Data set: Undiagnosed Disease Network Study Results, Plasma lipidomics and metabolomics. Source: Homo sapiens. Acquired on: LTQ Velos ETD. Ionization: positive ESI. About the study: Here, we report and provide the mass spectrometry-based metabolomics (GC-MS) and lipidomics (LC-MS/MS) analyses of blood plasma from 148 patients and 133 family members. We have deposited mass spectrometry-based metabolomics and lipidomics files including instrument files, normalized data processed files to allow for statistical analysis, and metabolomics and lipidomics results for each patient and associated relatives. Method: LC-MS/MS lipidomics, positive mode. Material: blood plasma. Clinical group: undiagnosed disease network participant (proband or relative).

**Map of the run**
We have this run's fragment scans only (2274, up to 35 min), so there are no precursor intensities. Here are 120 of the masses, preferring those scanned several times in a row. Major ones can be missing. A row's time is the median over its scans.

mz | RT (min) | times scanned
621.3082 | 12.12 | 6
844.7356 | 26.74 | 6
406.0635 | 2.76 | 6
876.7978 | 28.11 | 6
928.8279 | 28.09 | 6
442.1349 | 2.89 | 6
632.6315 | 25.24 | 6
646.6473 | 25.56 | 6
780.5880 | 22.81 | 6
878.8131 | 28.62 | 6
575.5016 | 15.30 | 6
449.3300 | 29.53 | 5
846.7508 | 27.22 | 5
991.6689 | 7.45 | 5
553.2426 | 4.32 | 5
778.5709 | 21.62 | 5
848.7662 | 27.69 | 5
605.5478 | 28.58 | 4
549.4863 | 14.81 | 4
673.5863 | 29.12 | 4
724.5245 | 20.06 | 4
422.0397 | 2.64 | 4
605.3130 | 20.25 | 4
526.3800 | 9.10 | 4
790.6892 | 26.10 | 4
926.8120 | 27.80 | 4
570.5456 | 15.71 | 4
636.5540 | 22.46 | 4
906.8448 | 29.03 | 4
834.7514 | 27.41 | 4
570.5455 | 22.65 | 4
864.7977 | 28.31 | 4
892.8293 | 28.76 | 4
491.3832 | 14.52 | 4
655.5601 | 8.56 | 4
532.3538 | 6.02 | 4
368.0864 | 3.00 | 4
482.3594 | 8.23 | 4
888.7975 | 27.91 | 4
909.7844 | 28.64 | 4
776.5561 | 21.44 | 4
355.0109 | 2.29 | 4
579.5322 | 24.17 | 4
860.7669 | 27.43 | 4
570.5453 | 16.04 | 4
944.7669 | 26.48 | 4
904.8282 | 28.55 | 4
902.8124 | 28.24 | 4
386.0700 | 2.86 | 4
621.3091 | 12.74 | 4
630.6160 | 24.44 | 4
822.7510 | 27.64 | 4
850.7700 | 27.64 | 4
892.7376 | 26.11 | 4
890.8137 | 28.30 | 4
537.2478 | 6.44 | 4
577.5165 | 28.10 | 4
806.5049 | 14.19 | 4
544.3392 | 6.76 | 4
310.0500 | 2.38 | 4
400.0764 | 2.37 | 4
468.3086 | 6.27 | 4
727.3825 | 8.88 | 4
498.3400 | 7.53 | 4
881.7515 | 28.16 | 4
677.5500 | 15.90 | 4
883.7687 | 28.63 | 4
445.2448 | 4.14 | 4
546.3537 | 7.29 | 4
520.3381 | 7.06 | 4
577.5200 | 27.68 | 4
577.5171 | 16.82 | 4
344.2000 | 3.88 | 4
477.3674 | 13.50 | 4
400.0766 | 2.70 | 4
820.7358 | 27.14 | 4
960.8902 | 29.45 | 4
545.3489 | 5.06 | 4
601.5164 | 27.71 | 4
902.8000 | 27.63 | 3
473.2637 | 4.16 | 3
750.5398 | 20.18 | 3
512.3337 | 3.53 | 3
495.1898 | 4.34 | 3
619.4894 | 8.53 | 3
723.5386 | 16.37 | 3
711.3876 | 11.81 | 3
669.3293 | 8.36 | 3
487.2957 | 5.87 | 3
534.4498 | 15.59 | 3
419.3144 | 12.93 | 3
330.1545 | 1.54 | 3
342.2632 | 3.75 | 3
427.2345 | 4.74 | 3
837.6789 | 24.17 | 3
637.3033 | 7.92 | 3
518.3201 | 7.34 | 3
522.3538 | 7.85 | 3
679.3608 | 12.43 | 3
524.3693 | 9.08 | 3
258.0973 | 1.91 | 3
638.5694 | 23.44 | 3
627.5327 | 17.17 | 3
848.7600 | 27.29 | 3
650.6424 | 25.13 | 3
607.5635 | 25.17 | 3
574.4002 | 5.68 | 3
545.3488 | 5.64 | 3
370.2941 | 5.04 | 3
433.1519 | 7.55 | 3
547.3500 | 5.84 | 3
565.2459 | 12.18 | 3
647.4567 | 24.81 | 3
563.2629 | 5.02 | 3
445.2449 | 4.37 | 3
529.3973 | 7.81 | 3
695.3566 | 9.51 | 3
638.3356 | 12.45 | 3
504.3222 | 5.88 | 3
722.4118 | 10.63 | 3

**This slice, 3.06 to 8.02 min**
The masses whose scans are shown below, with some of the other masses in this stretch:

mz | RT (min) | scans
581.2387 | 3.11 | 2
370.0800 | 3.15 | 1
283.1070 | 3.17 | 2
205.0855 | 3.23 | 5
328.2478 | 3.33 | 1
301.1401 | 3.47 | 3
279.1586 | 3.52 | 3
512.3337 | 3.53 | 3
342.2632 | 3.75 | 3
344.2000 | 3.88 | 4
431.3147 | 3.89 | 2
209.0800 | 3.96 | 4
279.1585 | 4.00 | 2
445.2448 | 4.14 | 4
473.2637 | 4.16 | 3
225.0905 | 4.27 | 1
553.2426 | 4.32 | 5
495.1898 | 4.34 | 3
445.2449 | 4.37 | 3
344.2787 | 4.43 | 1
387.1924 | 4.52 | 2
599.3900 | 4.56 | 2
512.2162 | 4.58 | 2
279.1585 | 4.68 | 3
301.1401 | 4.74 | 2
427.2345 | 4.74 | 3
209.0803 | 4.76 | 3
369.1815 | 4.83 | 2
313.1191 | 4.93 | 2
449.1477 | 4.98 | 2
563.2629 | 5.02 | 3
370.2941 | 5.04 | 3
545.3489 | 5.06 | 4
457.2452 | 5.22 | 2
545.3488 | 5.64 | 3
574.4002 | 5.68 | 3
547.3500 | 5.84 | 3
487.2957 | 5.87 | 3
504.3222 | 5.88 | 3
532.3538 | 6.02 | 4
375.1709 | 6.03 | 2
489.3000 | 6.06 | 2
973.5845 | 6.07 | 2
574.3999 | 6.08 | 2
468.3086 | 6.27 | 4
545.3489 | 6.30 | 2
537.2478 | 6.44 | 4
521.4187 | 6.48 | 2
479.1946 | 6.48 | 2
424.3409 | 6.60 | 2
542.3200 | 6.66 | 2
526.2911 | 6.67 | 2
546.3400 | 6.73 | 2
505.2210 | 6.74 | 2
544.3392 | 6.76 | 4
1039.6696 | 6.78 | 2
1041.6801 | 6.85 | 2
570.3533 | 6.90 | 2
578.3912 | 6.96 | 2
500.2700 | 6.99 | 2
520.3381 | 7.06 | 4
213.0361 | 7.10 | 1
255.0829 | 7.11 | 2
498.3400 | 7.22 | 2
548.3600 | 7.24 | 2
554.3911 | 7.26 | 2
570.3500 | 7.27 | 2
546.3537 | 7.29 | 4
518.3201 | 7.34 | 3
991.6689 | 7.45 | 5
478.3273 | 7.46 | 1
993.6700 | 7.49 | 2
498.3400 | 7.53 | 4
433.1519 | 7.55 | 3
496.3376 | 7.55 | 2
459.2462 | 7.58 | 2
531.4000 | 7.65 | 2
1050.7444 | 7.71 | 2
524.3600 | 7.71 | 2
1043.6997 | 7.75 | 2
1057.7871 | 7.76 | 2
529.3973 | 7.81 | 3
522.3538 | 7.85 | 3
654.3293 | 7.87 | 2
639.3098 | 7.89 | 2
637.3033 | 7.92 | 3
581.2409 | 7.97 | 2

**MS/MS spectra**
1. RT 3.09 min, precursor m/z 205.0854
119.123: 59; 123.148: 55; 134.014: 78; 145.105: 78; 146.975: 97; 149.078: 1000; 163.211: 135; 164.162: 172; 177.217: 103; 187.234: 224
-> Tentative composition C12H13O3+. This scan alone may not settle the call. Some main peaks are unassigned, so the spectrum may be mixed.

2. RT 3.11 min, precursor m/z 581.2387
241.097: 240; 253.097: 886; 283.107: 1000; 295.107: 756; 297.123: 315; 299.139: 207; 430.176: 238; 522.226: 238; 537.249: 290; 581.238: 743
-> Ion C33H33N4O6+, likely [M+H]+ of C33H32N4O6; structure open. (p = 0.74). Likely class: Tetrapyrroles and derivatives.
Fragment ions:
- 241.097 C14H13N2O2+
- 253.097 C15H13N2O2+
- 283.107 C16H15N2O3+
- 295.107 C17H15N2O3+
- 297.123 C17H17N2O3+
- 299.139 C17H19N2O3+
- 430.176 C25H24N3O4+
- 537.249 C32H33N4O4+ loss of CO2
- 581.238 C33H33N4O6+ precursor
Chance of each structure for C33H32N4O6 [M+H]+:
- C#CC1=C(C)C(=O)NC1=Cc1[nH]c(C=C2N=C(C=C3NC(=O)C(C=C)=C3C)C(C)=C2CCC(=O)O)c(CCC(=O)O)c1C (in silico) 0.07
- C=CC1=C(C)C(=Cc2[nH]c(C=C3NC(=O)C(C=CC(=O)O)=C3C)c(C)c2C=C)N=C1C=C1NC(=O)C(CCC(=O)O)=C1C (in silico) 0.03
- something else 0.90

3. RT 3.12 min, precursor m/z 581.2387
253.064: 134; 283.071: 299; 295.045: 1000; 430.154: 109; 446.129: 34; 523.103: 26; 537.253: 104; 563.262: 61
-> Tentative composition C33H33N4O6+. This scan alone may not settle the call. (p = 0.73).
Fragment ions:
- 283.071 C15H11N2O4+
- 430.154 C28H20N3O2+

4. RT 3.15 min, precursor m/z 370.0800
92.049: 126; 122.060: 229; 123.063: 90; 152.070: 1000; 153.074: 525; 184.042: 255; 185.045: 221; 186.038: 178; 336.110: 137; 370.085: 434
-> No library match. Formula: undetermined. By mass alone: 152.070 C8H10NO2+, 122.060 C7H8NO+, 92.049 C6H6N+.

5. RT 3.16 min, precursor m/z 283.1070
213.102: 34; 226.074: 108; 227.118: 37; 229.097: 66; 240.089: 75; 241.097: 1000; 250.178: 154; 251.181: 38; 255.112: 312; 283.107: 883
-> Tentative composition C16H15N2O3+. This scan alone may not settle the call. (p = 0.74).
Fragment ions:
- 226.074 C13H10N2O2+•
- 229.097 C13H13N2O2+ loss of C3H2O
- 241.097 C14H13N2O2+ loss of C2H2O
- 255.112 C15H15N2O2+ loss of CO
- 283.107 C16H15N2O3+ precursor

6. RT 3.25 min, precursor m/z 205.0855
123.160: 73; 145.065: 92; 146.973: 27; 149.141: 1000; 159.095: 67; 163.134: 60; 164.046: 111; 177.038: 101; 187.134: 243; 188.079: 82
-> Tentative composition C12H13O3+. This scan alone may not settle the call. Some main peaks are unassigned, so the spectrum may be mixed.

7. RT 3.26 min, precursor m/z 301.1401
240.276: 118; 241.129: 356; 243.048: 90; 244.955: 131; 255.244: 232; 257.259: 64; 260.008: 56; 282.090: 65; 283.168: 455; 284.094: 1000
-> The ion is C16H22NaO4+. This ion alone may not settle the call.

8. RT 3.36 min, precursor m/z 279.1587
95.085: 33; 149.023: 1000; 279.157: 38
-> Ion C16H23O4+, likely [M+H]+ of C16H22O4; structure open. (p = 0.82).
Fragment ions:
- 149.023 C8H5O3+
- 279.157 C16H23O4+ precursor
Chance of each structure for C16H22O4 [M+H]+:
- Dibutyl phthalate, CCCCOC(=O)c1ccccc1C(=O)OCCCC 0.32
- Octyl hydrogen phthalate, CCCCCCCCOC(=O)c1ccccc1C(=O)O 0.06
- Diisobutyl phthalate, CC(C)COC(=O)c1ccccc1C(=O)OCC(C)C 0.05
- something else 0.57

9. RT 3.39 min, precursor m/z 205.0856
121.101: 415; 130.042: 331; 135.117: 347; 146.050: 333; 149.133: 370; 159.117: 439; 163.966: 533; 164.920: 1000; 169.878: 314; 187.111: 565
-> Tentative composition C12H13O3+. This scan alone may not settle the call.

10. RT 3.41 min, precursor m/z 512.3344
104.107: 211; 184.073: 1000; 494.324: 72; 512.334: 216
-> A weak lead: LPC 16:0;O, C24H50NO8P, [M+H]+. (p = 0.99).
Fragment ions:
- 104.107 C5H14NO+
- 184.073 C5H15NO4P+
- 494.324 C24H49NO7P+ loss of H2O
- 512.334 C24H51NO8P+ precursor

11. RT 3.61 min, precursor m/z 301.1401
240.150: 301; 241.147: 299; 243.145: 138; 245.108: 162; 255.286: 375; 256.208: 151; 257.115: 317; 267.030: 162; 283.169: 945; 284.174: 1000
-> Tentative composition C16H22NaO4+. This scan alone may not settle the call.

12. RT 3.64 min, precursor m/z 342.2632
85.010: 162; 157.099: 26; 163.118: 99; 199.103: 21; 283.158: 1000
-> Tentative composition C19H36NO4+. This scan alone may not settle the call. Some main peaks are unassigned, so the spectrum may be mixed.

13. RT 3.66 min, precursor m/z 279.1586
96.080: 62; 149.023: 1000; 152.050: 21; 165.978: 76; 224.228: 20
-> Ion C16H23O4+, likely [M+H]+ of C16H22O4; structure open. (p = 0.89). Likely class: Benzene and substituted derivatives.
Fragment ions:
- 149.023 C8H5O3+
Chance of each structure for C16H22O4 [M+H]+:
- Dibutyl phthalate, CCCCOC(=O)c1ccccc1C(=O)OCCCC 0.29
- Diisobutyl phthalate, CC(C)COC(=O)c1ccccc1C(=O)OCC(C)C 0.07
- Octyl hydrogen phthalate, CCCCCCCCOC(=O)c1ccccc1C(=O)O 0.05
- something else 0.59

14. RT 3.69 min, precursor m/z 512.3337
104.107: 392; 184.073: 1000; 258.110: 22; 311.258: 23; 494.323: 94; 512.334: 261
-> A weak lead: LPC 16:0;O, C24H50NO8P, [M+H]+. (p = 0.99).
Fragment ions:
- 104.107 C5H14NO+
- 184.073 C5H15NO4P+
- 494.323 C24H49NO7P+ loss of H2O
- 512.334 C24H51NO8P+ precursor

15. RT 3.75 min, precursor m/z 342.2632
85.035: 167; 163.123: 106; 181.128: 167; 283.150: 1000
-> Tentative composition C19H36NO4+. This scan alone may not settle the call. Some main peaks are unassigned, so the spectrum may be mixed.

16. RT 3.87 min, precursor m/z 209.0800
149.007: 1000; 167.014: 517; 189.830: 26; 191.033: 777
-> Likely calcium adduct ion: CaC5H17N2O4+. This scan alone may not settle the call. (p = 0.71)

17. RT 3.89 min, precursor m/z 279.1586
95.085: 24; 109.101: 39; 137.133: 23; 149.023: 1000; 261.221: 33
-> [M+H]+ of C16H22O4; a weak lead is Dibutyl phthalate, CCCCOC(=O)c1ccccc1C(=O)OCCCC or something close to it. (p = 0.52). Likely class: Benzene and substituted derivatives.
Fragment ions:
- 149.023 C8H5O3+

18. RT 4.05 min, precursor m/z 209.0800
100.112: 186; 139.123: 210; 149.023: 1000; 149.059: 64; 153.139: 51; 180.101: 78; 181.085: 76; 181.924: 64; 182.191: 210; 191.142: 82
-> Tentative composition C11H13O4+. (p = 0.53).
Fragment ions:
- 149.023 C8H5O3+ loss of C3H8O
- 149.059 C9H9O2+ loss of C2H4O2
- 181.085 C10H13O3+ loss of CO

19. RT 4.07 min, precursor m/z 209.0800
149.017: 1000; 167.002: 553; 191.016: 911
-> Tentative composition C11H13O4+. This scan alone may not settle the call. Some main peaks are unassigned, so the spectrum may be mixed.

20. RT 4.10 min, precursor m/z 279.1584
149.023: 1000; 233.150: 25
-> Ion C16H23O4+, likely [M+H]+ of C16H22O4; structure open. (p = 0.90). Likely class: Benzene and substituted derivatives.
Fragment ions:
- 149.023 C8H5O3+
Chance of each structure for C16H22O4 [M+H]+:
- Diisobutyl phthalate, CC(C)COC(=O)c1ccccc1C(=O)OCC(C)C 0.29
- Dibutyl phthalate, CCCCOC(=O)c1ccccc1C(=O)OCCCC 0.08
- Octyl hydrogen phthalate, CCCCCCCCOC(=O)c1ccccc1C(=O)O 0.06
- something else 0.57

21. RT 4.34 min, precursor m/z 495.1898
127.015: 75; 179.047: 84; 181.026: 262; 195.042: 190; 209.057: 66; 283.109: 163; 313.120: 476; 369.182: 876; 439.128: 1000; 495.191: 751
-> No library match. Tentative formulas, best first: C21H37O9P2+ 0.59. If right, neutral C21H36O9P2, [M+H]+. Assuming C21H37O9P2+: assigned ions: 439.128 C17H29O9P2+, 369.182 C19H30O5P+, 313.120 C15H22O5P+, 283.109 C14H20O4P+, 209.057 C7H14O5P+, 195.042 C6H12O5P+, 181.026 C5H10O5P+, 179.047 C6H12O4P+, 127.015 C2H8O4P+. Precursor loses C4H8 to 439.128.

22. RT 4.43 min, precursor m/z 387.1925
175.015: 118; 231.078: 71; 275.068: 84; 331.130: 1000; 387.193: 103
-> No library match. Tentative formulas, best first: C19H32O6P+ 0.20. Precursor loses C4H8 to 331.130.

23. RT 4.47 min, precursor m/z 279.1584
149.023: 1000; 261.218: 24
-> Ion C16H23O4+, likely [M+H]+ of C16H22O4; structure open. (p = 0.90). Likely class: Benzene and substituted derivatives.
Fragment ions:
- 149.023 C8H5O3+
Chance of each structure for C16H22O4 [M+H]+:
- Dibutyl phthalate, CCCCOC(=O)c1ccccc1C(=O)OCCCC 0.29
- Diisobutyl phthalate, CC(C)COC(=O)c1ccccc1C(=O)OCC(C)C 0.08
- Octyl hydrogen phthalate, CCCCCCCCOC(=O)c1ccccc1C(=O)O 0.06
- something else 0.57

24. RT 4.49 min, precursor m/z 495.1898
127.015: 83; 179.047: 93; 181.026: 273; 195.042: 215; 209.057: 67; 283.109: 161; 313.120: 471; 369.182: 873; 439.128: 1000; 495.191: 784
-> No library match. Tentative formulas, best first: C21H37O9P2+ 0.52. If right, neutral C21H36O9P2, [M+H]+. Assuming C21H37O9P2+: fragments: 439.128 C17H29O9P2+, 369.182 C19H30O5P+, 313.120 C15H22O5P+, 283.109 C14H20O4P+, 209.057 C7H14O5P+, 195.042 C6H12O5P+, 181.026 C5H10O5P+, 179.047 C6H12O4P+, 127.015 C2H8O4P+. Precursor loses C4H8 to 439.128.

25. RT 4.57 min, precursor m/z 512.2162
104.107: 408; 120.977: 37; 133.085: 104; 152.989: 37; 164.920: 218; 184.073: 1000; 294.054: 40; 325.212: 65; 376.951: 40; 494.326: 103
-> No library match. Formula: undetermined. By mass alone: 133.085 C6H13O3+, 104.107 C5H14NO+.

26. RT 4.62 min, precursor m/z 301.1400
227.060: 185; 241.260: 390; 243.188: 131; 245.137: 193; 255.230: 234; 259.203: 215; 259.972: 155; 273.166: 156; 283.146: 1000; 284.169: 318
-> The ion is C16H22NaO4+. This ion alone may not settle the call.

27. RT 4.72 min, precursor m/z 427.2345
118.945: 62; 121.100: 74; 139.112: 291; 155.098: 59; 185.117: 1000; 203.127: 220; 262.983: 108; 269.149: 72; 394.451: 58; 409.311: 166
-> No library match. Formula: undetermined. By mass alone: 139.112 C9H15O+, 121.100 C9H13+.

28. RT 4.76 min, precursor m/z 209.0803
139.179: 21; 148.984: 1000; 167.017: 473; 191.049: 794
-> Tentative composition C11H13O4+. This scan alone may not settle the call. Some main peaks are unassigned, so the spectrum may be mixed.

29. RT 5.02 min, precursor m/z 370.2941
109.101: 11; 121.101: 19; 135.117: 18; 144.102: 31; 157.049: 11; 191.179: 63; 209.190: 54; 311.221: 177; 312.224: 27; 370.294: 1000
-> The ion is C21H40NO4+. (p = 1.00). Likely class: Fatty Acyls.
Fragment ions:
- 109.101 C8H13+
- 121.101 C9H13+
- 135.117 C10H15+
- 144.102 C7H14NO2+
- 157.049 C7H9O4+
- 191.179 C14H23+
- 209.190 C14H25O+
- 311.221 C18H31O4+ loss of C3H9N
- 370.294 C21H40NO4+ precursor

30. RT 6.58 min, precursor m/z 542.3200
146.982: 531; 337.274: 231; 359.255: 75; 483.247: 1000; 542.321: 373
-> Ion C26H50NNaO7P+, likely [M+Na]+ of C26H50NO7P; structure open. (p = 0.96).
Fragment ions:
- 146.982 C2H5NaO4P+
- 337.274 C21H37O3+
- 359.255 C21H36NaO3+
- 483.247 C23H41NaO7P+ loss of C3H9N
- 542.321 C26H50NNaO7P+ precursor

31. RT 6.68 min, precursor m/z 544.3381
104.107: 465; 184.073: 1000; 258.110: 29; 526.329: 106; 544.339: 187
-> LPC 20:4, C28H50NO7P, [M+H]+; lysophosphatidylcholine by its class-specific fragments.
Fragment ions:
- 104.107 C5H14NO+
- 184.073 C5H15NO4P+
- 526.329 C28H49NO6P+ loss of H2O
- 544.339 C28H51NO7P+ precursor

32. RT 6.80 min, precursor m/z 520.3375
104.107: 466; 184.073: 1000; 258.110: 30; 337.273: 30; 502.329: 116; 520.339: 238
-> LPC 18:2, C26H50NO7P, [M+H]+; lysophosphatidylcholine by its class-specific fragments.
Fragment ions:
- 104.107 C5H14NO+
- 184.073 C5H15NO4P+
- 502.329 C26H49NO6P+ loss of H2O
- 520.339 C26H51NO7P+ precursor

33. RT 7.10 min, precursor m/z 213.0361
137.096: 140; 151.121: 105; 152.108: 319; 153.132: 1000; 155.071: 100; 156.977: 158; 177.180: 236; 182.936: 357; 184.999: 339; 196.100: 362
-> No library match. Formula: undetermined.

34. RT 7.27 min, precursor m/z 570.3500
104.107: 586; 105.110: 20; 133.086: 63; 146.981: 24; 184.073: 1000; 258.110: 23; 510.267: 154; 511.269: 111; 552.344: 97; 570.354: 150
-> [M+H]+ of LPC 22:5, C30H52NO7P. (p = 0.91).
Fragment ions:
- 104.107 C5H14NO+
- 184.073 C5H15NO4P+
- 552.344 C30H51NO6P+ loss of H2O
- 570.354 C30H53NO7P+ precursor

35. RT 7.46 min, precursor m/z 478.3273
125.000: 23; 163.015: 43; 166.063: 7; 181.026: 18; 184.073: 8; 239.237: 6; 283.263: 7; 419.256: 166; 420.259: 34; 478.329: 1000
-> The ion is C24H49NO6P+. (p = 0.99). Likely class: Glycerophospholipids.
Fragment ions:
- 125.000 C2H6O4P+
- 163.015 C5H8O4P+
- 166.063 C5H13NO3P+
- 181.026 C5H10O5P+
- 184.073 C5H15NO4P+
- 419.256 C21H40O6P+ loss of C3H9N
- 478.329 C24H49NO6P+ precursor

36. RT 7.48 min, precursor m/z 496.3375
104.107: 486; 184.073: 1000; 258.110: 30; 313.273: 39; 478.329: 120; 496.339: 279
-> Lipid: LPC 16:0 (C24H50NO7P, [M+H]+).
Fragment ions:
- 104.107 C5H14NO+
- 184.073 C5H15NO4P+
- 478.329 C24H49NO6P+ loss of H2O
- 496.339 C24H51NO7P+ precursor

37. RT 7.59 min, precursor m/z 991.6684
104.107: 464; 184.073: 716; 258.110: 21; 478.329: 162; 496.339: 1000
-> The ion is C48H101N2O14P2+. (p = 0.99). Likely class: Glycerophospholipids.
Fragment ions:
- 104.107 C5H14NO+
- 184.073 C5H15NO4P+

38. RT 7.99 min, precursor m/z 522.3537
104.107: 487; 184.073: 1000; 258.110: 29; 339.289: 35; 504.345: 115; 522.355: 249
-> LPC 18:1, C26H52NO7P, [M+H]+; lysophosphatidylcholine by its class-specific fragments.
Fragment ions:
- 104.107 C5H14NO+
- 184.073 C5H15NO4P+
- 504.345 C26H51NO6P+ loss of H2O
- 522.355 C26H53NO7P+ precursor

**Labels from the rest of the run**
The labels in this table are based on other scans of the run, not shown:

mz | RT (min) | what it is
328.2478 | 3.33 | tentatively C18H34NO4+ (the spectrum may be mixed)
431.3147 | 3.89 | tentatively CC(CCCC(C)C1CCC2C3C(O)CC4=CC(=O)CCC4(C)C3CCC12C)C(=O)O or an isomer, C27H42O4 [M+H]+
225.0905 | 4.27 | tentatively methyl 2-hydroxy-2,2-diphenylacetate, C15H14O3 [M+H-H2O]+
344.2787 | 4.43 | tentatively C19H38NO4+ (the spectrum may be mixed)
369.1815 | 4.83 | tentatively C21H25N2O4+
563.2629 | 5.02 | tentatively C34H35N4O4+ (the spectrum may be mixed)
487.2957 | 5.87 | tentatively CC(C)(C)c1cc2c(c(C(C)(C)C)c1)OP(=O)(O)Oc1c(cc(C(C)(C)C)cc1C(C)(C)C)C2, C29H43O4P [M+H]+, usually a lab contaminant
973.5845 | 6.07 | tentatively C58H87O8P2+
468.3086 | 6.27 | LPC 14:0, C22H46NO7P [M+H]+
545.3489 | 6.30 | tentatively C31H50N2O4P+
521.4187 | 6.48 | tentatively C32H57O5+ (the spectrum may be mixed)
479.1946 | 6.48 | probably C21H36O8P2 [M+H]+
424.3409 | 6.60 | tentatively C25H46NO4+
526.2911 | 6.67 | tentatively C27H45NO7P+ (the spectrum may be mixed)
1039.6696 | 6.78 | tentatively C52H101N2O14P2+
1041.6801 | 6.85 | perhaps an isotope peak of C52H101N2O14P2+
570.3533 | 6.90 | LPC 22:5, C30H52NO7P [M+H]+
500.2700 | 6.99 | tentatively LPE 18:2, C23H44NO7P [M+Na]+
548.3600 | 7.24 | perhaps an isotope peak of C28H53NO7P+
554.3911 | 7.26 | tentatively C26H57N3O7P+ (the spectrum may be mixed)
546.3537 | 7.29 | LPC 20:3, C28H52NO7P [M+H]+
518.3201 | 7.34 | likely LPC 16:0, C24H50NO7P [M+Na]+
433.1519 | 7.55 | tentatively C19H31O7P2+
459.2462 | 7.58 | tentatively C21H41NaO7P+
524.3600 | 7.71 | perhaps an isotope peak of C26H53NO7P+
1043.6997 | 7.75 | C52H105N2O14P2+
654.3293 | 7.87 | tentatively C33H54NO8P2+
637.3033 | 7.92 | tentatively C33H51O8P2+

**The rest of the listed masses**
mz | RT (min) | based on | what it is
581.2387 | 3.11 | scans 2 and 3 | probably C33H32N4O6 [M+H]+
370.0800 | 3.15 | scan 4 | unknown
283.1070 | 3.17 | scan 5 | tentatively C16H15N2O3+
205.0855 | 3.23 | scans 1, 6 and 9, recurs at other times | tentatively C12H13O3+ (the spectrum may be mixed) (perhaps background, or a peak's tail)
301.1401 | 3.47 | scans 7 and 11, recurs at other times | probably C16H22NaO4+ (perhaps background, or a peak's tail)
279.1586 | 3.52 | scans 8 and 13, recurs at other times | probably C16H22O4 [M+H]+ (perhaps background, or a peak's tail)
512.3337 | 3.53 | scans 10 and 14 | tentatively LPC 16:0;O, C24H50NO8P [M+H]+
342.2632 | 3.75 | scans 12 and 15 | tentatively C19H36NO4+ (the spectrum may be mixed)
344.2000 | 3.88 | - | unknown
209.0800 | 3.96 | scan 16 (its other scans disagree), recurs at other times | probably a calcium adduct ion (perhaps background, or a peak's tail)
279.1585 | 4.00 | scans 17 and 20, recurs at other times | tentatively Dibutyl phthalate or an isomer, C16H22O4 [M+H]+, usually a lab contaminant (perhaps background, or a peak's tail)
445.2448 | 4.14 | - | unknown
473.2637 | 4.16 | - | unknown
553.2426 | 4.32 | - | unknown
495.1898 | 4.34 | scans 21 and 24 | unknown
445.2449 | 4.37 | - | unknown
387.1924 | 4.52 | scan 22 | unknown
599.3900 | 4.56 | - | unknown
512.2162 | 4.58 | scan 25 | unknown
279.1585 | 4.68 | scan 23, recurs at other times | probably C16H22O4 [M+H]+ (perhaps background, or a peak's tail)
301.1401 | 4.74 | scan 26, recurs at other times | probably C16H22NaO4+ (perhaps background, or a peak's tail)
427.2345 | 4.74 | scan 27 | unknown
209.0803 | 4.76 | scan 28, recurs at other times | tentatively C11H13O4+ (the spectrum may be mixed) (perhaps background, or a peak's tail)
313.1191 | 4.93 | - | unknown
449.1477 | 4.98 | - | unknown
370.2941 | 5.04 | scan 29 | C21H40NO4+
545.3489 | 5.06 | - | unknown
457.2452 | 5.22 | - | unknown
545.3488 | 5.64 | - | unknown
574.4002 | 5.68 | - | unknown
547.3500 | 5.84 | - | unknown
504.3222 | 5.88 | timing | probably [M+NH4]+ of the molecule that gives 487.2957 (C29H43O4P), usually a lab contaminant
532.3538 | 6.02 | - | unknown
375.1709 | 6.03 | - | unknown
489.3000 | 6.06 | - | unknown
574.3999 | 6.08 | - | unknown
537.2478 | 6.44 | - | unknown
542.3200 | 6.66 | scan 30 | probably C26H50NO7P [M+Na]+
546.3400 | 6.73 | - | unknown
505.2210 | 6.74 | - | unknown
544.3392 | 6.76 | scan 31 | LPC 20:4, C28H50NO7P [M+H]+
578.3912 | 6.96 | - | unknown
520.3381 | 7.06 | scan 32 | LPC 18:2, C26H50NO7P [M+H]+
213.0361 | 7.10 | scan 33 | unknown
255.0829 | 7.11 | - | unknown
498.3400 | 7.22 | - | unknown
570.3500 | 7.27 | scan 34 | LPC 22:5, C30H52NO7P [M+H]+
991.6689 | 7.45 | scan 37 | C48H101N2O14P2+
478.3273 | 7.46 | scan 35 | C24H49NO6P+
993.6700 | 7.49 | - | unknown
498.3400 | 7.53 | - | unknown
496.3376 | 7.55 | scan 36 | LPC 16:0, C24H50NO7P [M+H]+
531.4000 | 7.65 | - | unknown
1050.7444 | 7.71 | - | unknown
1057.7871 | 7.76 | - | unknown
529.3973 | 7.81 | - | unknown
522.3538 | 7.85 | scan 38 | LPC 18:1, C26H52NO7P [M+H]+
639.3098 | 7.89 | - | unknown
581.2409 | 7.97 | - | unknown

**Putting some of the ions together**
- At 5.87 min, 2 masses probably come from one molecule, tentatively CC(C)(C)c1cc2c(c(C(C)(C)C)c1)OP(=O)(O)Oc1c(cc(C(C)(C)C)cc1C(C)(C)C)C2 (C29H43O4P), usually a lab contaminant: 487.2957 [M+H]+ and 504.3222 [M+NH4]+.